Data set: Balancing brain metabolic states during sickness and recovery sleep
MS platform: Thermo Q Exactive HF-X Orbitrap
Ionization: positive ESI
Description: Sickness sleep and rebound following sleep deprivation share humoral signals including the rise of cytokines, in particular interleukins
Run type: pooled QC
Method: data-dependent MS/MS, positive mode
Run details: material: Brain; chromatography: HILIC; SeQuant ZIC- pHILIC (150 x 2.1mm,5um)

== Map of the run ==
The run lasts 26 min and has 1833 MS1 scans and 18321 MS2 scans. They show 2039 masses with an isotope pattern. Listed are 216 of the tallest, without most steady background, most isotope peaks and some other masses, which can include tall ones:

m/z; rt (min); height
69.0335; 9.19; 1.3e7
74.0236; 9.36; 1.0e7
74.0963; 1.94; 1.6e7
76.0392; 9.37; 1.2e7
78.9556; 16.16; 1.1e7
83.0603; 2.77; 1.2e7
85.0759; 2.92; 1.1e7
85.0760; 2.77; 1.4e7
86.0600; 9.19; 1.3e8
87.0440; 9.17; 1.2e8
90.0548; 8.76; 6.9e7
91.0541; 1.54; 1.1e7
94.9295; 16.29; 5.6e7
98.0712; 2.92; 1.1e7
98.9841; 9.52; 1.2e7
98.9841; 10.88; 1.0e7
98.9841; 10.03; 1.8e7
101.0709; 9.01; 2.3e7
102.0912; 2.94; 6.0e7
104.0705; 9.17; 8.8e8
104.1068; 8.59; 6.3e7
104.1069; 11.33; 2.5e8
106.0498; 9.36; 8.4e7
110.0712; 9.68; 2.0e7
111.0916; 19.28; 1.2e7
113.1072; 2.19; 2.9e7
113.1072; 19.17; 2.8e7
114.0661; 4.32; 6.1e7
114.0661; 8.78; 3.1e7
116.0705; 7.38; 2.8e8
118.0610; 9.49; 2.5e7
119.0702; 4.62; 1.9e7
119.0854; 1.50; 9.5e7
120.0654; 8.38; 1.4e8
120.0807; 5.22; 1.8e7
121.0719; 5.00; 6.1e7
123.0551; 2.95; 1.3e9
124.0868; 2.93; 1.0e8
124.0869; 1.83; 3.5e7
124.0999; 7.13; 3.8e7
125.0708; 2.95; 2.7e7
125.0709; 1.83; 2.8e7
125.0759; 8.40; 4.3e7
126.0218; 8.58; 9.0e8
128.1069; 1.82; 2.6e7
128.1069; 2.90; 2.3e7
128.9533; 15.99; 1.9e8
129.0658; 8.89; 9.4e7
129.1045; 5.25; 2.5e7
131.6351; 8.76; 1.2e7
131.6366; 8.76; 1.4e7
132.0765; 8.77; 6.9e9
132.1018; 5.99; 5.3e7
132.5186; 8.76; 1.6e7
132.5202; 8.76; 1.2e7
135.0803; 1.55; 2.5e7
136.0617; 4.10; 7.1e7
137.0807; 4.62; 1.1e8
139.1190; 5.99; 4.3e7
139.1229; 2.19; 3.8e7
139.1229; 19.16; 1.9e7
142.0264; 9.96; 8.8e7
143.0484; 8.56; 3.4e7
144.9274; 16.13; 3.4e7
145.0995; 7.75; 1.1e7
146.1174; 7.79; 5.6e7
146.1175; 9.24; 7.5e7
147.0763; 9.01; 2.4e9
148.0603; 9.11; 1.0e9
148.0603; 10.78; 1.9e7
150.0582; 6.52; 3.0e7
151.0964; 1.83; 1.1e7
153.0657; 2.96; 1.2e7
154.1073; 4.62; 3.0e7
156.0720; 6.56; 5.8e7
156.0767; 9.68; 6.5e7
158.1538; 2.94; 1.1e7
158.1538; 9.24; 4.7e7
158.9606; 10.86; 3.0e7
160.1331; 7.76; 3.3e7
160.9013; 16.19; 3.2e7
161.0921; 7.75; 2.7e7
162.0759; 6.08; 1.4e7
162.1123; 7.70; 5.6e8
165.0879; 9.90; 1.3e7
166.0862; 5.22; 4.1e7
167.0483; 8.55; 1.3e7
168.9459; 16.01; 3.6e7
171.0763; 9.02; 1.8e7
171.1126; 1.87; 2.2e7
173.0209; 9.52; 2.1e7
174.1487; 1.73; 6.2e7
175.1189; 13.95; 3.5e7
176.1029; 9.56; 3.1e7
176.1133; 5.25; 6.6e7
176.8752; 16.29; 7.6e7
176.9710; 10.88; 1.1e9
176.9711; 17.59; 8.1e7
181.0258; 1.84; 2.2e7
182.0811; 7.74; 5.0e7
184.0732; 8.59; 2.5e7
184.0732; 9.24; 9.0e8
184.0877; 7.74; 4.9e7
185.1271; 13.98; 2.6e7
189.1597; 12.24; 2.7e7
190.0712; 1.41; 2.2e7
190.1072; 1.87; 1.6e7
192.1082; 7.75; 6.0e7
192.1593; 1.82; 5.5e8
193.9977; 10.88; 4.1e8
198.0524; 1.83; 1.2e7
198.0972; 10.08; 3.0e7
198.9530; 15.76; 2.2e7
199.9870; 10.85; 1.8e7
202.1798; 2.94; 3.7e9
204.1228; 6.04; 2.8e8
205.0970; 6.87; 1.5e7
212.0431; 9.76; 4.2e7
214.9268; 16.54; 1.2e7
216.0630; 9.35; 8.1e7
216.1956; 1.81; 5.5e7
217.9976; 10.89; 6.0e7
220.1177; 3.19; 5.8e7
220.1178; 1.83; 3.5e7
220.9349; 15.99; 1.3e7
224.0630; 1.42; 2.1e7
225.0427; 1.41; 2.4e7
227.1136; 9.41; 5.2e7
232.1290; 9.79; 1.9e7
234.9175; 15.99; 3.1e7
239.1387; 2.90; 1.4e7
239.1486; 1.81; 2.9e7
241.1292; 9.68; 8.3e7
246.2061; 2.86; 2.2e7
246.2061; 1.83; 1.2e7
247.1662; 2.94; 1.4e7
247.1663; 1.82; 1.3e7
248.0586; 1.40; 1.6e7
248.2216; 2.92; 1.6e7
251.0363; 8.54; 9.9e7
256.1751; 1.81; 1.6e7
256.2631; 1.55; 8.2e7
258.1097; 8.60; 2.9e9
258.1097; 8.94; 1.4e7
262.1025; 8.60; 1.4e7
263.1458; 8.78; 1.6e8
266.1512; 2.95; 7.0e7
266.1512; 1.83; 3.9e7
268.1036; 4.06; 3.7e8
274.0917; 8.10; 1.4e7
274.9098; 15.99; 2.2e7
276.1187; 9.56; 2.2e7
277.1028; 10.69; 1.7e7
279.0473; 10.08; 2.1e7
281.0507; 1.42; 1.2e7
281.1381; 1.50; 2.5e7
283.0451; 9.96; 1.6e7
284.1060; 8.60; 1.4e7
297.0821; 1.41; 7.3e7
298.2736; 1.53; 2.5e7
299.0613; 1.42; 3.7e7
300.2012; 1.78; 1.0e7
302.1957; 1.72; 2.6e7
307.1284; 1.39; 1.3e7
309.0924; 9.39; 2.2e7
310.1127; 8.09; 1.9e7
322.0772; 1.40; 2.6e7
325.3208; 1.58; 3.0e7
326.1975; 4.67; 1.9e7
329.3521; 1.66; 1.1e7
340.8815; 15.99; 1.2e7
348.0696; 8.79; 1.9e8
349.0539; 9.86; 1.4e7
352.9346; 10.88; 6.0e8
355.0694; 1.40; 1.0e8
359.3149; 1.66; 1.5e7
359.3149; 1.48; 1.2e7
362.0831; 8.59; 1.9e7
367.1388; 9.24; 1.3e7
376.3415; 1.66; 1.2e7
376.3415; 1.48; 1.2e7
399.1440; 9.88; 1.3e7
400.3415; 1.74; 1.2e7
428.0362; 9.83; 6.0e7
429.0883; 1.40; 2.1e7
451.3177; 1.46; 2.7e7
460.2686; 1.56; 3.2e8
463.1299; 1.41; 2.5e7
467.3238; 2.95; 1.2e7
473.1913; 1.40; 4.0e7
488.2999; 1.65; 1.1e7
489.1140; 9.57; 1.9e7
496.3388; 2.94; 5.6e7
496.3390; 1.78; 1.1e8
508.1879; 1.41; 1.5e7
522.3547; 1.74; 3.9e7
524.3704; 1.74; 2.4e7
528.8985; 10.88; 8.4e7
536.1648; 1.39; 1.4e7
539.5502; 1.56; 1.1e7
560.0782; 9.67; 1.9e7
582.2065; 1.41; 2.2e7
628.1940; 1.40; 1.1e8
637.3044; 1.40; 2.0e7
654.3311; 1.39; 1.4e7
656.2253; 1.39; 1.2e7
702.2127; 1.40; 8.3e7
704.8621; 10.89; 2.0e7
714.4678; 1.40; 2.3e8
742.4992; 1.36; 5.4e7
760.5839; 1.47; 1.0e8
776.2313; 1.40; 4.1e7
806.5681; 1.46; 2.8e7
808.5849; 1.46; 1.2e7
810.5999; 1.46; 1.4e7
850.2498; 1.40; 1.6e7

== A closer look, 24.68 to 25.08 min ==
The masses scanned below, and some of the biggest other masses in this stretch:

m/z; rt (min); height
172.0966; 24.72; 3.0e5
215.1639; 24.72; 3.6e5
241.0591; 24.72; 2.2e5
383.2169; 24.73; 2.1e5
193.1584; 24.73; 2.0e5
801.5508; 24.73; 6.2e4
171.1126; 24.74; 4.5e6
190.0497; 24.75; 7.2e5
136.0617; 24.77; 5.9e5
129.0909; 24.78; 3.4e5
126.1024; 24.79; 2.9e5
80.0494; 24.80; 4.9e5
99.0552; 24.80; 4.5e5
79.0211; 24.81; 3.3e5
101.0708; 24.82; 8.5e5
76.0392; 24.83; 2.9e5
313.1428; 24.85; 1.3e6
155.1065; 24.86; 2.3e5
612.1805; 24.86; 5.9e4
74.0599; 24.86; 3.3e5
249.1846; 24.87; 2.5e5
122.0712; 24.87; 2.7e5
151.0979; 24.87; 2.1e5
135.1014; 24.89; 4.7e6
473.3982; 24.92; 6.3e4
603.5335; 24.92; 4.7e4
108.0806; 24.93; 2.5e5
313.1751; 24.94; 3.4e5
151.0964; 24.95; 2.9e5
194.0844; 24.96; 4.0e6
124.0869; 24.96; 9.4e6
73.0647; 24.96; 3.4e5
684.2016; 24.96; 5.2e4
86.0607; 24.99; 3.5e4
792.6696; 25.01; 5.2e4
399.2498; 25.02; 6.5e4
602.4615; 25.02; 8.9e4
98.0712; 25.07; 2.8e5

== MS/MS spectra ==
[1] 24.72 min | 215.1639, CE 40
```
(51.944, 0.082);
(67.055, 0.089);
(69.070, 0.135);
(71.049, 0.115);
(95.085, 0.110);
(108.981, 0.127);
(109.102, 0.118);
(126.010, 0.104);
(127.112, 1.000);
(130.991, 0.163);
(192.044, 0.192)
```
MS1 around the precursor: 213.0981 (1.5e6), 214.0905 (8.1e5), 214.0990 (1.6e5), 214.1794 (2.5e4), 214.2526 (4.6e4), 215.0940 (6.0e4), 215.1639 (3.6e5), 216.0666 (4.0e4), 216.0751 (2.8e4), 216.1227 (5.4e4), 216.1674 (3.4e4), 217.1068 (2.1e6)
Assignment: Likely formula C12H22O3 ([M+H]+, ion C12H23O3+).
Fragment ions:
- 127.112: C8H15O+
- 109.102: C8H13+
- 95.085: C7H11+
- 71.049: C4H7O+
- 69.070: C5H9+
- 67.055: C5H7+

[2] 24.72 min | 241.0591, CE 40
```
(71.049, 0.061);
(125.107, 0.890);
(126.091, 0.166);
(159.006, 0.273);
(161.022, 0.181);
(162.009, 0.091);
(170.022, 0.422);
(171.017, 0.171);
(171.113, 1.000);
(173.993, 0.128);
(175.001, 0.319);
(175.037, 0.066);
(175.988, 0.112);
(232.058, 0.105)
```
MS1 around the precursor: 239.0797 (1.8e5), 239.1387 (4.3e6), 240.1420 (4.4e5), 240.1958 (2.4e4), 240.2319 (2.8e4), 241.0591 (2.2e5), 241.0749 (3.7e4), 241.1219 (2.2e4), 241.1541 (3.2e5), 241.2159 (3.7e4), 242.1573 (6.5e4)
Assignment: Low-mass fragments fit 71.049 C4H7O+. No formula scored well. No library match. The spectrum may be mixed.

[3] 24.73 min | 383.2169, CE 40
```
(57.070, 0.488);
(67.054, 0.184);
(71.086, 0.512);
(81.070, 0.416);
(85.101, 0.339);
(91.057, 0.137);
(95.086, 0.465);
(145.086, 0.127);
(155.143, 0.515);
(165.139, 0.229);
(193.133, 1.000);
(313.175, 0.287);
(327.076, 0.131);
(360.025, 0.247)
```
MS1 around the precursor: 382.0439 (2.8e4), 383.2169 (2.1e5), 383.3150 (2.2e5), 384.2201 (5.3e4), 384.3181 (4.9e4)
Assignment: Tentative formulas, best first: C19H31N2O6+ 0.76. Under C19H31N2O6+: peaks explained: 313.175 C15H25N2O5+, 193.133 C11H17N2O+, 165.139 C10H17N2+, 155.143 C10H19O+, 145.086 C7H13O3+, 95.086 C7H11+, 85.101 C6H13+, 81.070 C6H9+, 71.086 C5H11+, 67.054 C5H7+, 57.070 C4H9+. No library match. The spectrum may be mixed.

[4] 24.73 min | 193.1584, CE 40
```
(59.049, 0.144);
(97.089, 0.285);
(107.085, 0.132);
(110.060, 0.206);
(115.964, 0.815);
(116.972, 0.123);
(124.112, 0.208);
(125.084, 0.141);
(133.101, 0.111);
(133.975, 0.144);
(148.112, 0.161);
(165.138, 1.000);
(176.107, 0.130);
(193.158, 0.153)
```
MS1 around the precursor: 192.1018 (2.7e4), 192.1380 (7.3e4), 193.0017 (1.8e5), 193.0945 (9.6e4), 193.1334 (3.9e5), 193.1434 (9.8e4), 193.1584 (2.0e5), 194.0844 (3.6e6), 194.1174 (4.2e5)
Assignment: Likely formula C13H20O ([M+H]+, ion C13H21O+). Much of the strong signal is not assigned to this ion. The spectrum may be mixed.

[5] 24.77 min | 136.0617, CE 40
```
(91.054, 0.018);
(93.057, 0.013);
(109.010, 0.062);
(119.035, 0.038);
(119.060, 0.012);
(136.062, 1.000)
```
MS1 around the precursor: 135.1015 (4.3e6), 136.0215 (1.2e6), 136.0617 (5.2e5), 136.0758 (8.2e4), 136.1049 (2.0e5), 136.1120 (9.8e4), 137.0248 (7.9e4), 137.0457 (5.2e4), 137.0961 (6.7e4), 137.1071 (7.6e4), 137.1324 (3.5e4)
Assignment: The ion is C5H6N5+. The spectrum may be mixed.

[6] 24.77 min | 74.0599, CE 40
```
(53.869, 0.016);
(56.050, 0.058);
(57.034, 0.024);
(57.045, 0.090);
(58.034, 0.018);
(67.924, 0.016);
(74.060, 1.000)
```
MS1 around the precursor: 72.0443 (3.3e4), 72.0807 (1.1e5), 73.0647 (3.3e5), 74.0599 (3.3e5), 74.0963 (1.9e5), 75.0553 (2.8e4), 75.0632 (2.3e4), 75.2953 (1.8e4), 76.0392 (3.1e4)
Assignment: Likely formula C3H7NO ([M+H]+, ion C3H8NO+).

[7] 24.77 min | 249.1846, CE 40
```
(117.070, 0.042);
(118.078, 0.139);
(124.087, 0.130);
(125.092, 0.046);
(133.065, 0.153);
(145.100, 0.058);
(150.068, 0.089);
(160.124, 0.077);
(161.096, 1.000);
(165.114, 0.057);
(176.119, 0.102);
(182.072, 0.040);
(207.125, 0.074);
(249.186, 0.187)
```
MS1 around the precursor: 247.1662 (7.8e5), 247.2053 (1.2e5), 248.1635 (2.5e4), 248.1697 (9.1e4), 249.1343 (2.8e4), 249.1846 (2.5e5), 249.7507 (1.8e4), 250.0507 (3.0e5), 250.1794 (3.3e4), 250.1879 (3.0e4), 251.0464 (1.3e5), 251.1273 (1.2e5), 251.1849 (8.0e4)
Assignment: Likely formula C16H24O2 ([M+H]+, ion C16H25O2+).
Fragment ions:
- 249.186: C16H25O2+ precursor
- 176.119: C12H16O+•
- 161.096: C11H13O+
- 145.100: C11H13+
- 133.065: C9H9O+
- 118.078: C9H10+•
- 117.070: C9H9+

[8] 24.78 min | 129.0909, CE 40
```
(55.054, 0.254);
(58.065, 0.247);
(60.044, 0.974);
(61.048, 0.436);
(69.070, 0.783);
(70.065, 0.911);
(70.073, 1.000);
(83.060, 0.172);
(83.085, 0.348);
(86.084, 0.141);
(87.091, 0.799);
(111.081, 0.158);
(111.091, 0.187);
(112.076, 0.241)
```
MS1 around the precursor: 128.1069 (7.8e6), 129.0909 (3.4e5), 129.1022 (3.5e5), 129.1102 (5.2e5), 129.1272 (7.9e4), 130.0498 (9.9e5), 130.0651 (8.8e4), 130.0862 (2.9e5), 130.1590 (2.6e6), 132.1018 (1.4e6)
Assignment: Neutral losses: CH2O2 to 83.085, C2H4O2 to 69.070. Low-mass fragments fit 87.091 C4H11N2+, 83.085 C6H11+, 83.060 C4H7N2+, 70.065 C4H8N+, 69.070 C5H9+, 60.044 C2H6NO+, 58.065 C3H8N+, 55.054 C4H7+. No formula scored well. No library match. The spectrum may be mixed.

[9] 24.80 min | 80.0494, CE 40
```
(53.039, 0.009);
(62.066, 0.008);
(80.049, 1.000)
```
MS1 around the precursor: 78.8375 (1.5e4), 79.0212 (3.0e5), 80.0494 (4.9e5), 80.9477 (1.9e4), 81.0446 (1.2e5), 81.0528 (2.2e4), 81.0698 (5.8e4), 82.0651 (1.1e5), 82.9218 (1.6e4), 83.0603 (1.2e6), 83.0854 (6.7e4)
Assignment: The ion is C5H6N+. A better scan would help confirm this.
Fragment ions:
- 80.049: C5H6N+ precursor
- 53.039: C4H5+

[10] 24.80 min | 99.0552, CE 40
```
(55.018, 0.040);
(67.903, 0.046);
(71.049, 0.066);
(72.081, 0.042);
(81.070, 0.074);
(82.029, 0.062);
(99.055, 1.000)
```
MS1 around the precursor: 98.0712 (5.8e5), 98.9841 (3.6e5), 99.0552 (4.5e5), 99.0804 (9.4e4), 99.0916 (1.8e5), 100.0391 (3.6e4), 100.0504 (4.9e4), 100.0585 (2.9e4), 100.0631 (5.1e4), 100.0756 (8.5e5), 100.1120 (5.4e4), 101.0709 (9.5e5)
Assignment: Likely formula C4H6N2O ([M+H]+, ion C4H7N2O+). The spectrum may be mixed.

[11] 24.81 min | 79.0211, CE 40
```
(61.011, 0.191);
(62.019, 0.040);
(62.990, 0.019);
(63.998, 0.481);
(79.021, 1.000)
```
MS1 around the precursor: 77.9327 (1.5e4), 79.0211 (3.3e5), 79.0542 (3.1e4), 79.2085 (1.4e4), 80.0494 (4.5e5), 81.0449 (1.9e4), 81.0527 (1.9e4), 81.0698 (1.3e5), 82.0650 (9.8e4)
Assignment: [M+H]+ of C2H6OS; best candidate, uncertain: Dimethyl sulfoxide, C[S+](C)[O-].
Fragment ions:
- 79.021: C2H7OS+ precursor
- 62.990: CH3OS+
- 61.011: C2H5S+
Structure candidates for C2H6OS [M+H]+, most likely first:
- 0.65 Dimethyl sulfoxide, C[S+](C)[O-]
- 0.35 not listed

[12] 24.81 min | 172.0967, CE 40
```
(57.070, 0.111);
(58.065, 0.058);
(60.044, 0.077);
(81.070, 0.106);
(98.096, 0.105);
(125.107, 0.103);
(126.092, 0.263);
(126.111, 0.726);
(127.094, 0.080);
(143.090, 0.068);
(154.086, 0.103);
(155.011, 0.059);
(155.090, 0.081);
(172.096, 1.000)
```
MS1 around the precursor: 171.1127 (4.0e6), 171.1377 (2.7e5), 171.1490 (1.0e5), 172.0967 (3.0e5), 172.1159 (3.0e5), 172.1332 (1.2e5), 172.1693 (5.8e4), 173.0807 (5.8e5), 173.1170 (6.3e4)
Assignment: The ion is C8H14NO3+. The spectrum may be mixed.

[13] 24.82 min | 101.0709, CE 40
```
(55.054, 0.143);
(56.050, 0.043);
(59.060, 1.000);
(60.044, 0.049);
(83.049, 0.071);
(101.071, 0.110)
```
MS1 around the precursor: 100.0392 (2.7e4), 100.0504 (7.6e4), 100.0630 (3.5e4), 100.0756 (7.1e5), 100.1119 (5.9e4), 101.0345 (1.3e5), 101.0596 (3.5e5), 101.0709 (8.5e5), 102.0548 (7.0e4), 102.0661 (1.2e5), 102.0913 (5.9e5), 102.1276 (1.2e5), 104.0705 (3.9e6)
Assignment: Likely formula C4H8N2O ([M+H]+, ion C4H9N2O+).
Fragment ions:
- 101.071: C4H9N2O+ precursor
- 60.044: C2H6NO+
- 59.060: C2H7N2+
- 56.050: C3H6N+
Structure candidates for C4H8N2O [M+H]+, most likely first:
- 0.10 N-(1-aminoethylidene)acetamide, CC(=O)N=C(C)N
- 0.05 N-(methyliminomethyl)acetamide, CN=CNC(C)=O
- 0.85 not listed

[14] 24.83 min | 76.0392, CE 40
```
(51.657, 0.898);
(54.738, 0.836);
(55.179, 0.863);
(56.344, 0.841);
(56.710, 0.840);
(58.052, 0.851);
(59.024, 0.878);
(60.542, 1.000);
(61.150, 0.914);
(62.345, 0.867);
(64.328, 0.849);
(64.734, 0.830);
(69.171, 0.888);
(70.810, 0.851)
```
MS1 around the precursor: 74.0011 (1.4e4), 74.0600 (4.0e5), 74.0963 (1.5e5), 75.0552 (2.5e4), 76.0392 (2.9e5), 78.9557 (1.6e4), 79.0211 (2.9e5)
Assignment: Tentative composition C2H6NO2+. Much of the strong signal is not assigned to this ion.

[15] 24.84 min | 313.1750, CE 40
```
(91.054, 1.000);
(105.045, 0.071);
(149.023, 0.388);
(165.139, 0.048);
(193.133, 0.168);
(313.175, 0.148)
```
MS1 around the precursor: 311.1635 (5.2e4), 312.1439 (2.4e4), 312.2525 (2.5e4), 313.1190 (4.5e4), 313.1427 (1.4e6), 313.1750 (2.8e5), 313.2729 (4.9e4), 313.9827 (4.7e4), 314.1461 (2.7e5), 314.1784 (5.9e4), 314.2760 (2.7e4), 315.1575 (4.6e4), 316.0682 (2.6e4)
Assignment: Tentative formulas, best first: C15H25N2O5+ 0.93. Top candidate: [M+H]+ of C15H24N2O5. Under C15H25N2O5+: assigned ions: 193.133 C11H17N2O+, 165.139 C10H17N2+, 149.023 C8H5O3+, 105.045 C6H5N2+, 91.054 C7H7+. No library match. The spectrum may be mixed.

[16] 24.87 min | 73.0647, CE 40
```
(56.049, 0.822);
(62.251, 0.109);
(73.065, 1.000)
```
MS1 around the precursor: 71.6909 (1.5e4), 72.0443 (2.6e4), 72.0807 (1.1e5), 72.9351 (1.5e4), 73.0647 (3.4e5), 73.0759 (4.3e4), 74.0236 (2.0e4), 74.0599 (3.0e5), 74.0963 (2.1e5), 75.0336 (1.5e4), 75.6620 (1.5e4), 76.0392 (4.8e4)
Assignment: The ion is C4H9O+. A better scan would help confirm this.

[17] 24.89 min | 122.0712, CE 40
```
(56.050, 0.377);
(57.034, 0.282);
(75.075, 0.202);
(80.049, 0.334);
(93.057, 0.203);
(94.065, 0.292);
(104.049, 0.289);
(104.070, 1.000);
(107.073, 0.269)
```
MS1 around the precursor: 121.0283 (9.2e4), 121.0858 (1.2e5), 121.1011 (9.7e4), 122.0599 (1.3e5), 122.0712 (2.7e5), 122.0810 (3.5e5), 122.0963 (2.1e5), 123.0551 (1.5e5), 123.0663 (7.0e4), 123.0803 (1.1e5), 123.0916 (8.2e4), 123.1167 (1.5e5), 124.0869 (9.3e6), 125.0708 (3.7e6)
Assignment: Low-mass fragments fit 94.065 C6H8N+, 80.049 C5H6N+, 57.034 C3H5O+. No formula scored well. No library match. The spectrum may be mixed.

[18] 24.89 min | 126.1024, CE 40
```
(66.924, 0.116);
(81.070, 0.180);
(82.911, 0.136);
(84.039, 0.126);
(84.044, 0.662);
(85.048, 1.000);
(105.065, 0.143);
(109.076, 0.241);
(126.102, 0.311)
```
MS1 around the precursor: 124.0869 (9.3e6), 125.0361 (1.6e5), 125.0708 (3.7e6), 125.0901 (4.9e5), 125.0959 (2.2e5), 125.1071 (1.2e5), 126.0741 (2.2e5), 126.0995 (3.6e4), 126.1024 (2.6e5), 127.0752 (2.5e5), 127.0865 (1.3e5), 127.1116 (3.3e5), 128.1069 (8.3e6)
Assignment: Likely formula C6H11N3 ([M+H]+, ion C6H12N3+). The spectrum may be mixed.

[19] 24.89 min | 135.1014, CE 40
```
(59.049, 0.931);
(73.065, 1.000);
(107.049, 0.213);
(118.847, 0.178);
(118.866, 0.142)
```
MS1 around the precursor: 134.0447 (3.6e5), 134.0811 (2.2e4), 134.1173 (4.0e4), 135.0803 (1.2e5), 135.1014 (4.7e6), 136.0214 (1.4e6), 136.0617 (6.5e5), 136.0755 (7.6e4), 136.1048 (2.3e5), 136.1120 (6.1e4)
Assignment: Likely formula C6H14O3 ([M+H]+, ion C6H15O3+).
Fragment ions:
- 73.065: C4H9O+
- 59.049: C3H7O+

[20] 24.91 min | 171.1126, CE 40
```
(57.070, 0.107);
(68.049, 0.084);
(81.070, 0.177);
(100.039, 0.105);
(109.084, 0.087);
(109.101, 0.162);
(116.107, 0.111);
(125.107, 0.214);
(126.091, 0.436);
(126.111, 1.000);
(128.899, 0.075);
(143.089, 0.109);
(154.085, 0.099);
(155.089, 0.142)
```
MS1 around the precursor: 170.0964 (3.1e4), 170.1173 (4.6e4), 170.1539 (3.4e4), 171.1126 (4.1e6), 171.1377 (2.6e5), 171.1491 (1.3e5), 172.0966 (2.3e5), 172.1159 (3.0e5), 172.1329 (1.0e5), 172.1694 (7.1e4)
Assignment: Likely formula C8H14N2O2 ([M+H]+, ion C8H15N2O2+).

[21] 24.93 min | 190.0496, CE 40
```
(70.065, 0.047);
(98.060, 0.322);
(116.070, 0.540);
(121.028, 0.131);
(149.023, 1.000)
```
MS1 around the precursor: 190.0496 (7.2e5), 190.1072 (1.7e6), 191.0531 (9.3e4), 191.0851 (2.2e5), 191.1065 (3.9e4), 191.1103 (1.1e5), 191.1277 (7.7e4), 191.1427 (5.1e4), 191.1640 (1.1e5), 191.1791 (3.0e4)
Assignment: Tentative composition C10H8NO3+. The spectrum may be mixed.
Fragment ions:
- 149.023: C8H5O3+
- 121.028: C7H5O2+

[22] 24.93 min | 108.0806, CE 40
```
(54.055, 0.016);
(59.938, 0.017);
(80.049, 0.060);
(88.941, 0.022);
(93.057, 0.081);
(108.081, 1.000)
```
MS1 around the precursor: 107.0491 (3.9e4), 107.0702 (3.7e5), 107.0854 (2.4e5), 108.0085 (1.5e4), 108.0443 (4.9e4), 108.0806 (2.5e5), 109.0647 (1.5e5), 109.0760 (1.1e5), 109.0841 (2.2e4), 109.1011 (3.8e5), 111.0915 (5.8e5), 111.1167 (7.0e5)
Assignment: Likely formula C7H9N ([M+H]+, ion C7H10N+).
Fragment ions:
- 108.081: C7H10N+ precursor
- 93.057: C6H7N+•
- 80.049: C5H6N+
Structure candidates for C7H9N [M+H]+, most likely first:
- 0.48 4-Methylaniline, Cc1ccc(N)cc1
- 0.15 3-ethylpyridine, CCc1cccnc1
- 0.09 2-ethylpyridine, CCc1ccccn1
- 0.28 not listed

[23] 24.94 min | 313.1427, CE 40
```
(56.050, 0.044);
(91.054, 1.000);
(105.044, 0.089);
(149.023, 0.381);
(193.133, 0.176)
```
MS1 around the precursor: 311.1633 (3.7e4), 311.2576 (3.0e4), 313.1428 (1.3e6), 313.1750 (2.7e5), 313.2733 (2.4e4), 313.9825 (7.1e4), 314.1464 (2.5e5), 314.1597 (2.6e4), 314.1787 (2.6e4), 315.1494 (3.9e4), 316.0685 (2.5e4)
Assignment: Low-mass fragments fit 105.044 C6H5N2+, 91.054 C7H7+. No formula scored well. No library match.

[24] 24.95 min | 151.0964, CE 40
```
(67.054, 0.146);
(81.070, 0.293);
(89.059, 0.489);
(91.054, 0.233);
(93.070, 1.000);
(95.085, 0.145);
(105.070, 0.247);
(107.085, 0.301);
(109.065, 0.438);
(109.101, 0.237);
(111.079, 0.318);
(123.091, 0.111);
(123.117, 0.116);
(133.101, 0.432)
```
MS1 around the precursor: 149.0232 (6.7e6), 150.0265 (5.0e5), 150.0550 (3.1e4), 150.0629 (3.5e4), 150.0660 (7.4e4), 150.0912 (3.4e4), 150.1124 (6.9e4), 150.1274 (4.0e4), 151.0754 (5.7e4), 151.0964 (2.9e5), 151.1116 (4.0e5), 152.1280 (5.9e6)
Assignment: The ion is C6H15O4+. Much of the strong signal is not assigned to this ion. The spectrum may be mixed.

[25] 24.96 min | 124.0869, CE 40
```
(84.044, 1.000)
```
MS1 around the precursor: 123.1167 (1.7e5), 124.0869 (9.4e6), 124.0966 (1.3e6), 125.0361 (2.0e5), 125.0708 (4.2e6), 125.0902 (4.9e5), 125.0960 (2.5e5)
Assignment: Tentative composition C6H10N3+. A better scan would help confirm this. Much of the strong signal is not assigned to this ion.

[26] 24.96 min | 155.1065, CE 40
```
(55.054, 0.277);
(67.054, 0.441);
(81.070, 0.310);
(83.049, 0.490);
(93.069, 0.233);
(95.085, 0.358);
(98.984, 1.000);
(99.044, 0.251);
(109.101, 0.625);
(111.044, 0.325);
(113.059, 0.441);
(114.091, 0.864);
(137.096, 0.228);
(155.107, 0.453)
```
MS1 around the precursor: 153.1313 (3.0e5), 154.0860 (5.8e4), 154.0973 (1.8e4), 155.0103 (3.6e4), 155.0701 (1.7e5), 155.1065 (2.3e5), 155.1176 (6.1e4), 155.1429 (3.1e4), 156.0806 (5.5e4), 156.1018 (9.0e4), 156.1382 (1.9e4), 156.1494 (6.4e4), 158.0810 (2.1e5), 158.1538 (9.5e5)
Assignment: Likely formula C9H14O2 ([M+H]+, ion C9H15O2+). The spectrum may be mixed.
Fragment ions:
- 155.107: C9H15O2+ precursor
- 137.096: C9H13O+
- 113.059: C6H9O2+
- 111.044: C6H7O2+
- 109.101: C8H13+
- 99.044: C5H7O2+
- 95.085: C7H11+
- 93.069: C7H9+
- 83.049: C5H7O+
- 81.070: C6H9+
- 67.054: C5H7+
- 55.054: C4H7+

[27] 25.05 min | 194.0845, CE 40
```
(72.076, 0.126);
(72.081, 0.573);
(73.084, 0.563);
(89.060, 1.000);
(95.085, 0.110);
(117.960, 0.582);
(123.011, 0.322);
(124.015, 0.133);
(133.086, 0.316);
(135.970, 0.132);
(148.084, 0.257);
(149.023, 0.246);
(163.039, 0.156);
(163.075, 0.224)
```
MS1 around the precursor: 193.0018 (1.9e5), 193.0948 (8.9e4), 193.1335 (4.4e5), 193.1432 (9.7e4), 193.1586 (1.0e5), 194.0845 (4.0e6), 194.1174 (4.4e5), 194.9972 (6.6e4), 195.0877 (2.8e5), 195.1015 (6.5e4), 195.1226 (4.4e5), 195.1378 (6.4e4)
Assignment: Tentative composition C7H16NO3S+. Much of the strong signal is not assigned to this ion.

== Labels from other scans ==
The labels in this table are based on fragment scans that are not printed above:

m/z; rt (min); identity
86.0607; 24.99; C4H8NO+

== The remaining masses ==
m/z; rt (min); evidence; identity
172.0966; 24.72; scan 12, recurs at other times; probably C8H14NO3+ (the spectrum may be mixed) (perhaps background, or a peak's tail)
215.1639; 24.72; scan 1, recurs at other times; probably C12H22O3 [M+H]+ (perhaps background, or a peak's tail)
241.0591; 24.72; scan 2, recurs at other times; unlabelled (perhaps background, or a peak's tail)
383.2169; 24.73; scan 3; unlabelled
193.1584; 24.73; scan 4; probably C13H20O [M+H]+ (the spectrum may be mixed)
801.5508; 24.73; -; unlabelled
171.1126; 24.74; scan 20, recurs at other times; probably C8H14N2O2 [M+H]+ (perhaps background, or a peak's tail)
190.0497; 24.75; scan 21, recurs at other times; tentatively C10H8NO3+ (the spectrum may be mixed) (perhaps background, or a peak's tail)
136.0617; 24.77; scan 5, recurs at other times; probably C5H6N5+ (the spectrum may be mixed) (perhaps background, or a peak's tail)
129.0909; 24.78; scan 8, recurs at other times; unlabelled (perhaps background, or a peak's tail)
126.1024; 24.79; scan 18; probably C6H11N3 [M+H]+ (the spectrum may be mixed)
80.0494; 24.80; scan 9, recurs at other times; probably C5H6N+ (perhaps background, or a peak's tail)
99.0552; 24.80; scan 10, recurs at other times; probably C4H6N2O [M+H]+ (the spectrum may be mixed) (perhaps background, or a peak's tail)
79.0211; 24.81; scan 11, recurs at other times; tentatively Dimethyl sulfoxide, C2H6OS [M+H]+, usually a lab contaminant (perhaps background, or a peak's tail)
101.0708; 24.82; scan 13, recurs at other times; probably C4H8N2O [M+H]+ (perhaps background, or a peak's tail)
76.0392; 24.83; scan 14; tentatively C2H6NO2+ (the spectrum may be mixed)
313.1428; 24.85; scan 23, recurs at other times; unlabelled (perhaps background, or a peak's tail)
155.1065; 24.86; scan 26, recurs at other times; probably C9H14O2 [M+H]+ (the spectrum may be mixed) (perhaps background, or a peak's tail)
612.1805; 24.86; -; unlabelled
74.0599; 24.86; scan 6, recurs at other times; probably C3H7NO [M+H]+ (perhaps background, or a peak's tail)
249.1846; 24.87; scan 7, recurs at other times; probably C16H24O2 [M+H]+ (perhaps background, or a peak's tail)
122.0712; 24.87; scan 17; unlabelled
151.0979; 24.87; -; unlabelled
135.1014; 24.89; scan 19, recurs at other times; probably C6H14O3 [M+H]+ (perhaps background, or a peak's tail)
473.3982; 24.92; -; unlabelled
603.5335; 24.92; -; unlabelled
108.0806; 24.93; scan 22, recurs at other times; probably C7H9N [M+H]+ (perhaps background, or a peak's tail)
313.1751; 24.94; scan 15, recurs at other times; unlabelled (perhaps background, or a peak's tail)
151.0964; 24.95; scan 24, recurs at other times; probably C6H15O4+ (the spectrum may be mixed) (perhaps background, or a peak's tail)
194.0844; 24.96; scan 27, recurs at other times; tentatively C7H16NO3S+ (the spectrum may be mixed) (perhaps background, or a peak's tail)
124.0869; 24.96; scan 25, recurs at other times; tentatively C6H10N3+ (the spectrum may be mixed) (perhaps background, or a peak's tail)
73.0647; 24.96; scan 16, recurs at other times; probably C4H9O+ (perhaps background, or a peak's tail)
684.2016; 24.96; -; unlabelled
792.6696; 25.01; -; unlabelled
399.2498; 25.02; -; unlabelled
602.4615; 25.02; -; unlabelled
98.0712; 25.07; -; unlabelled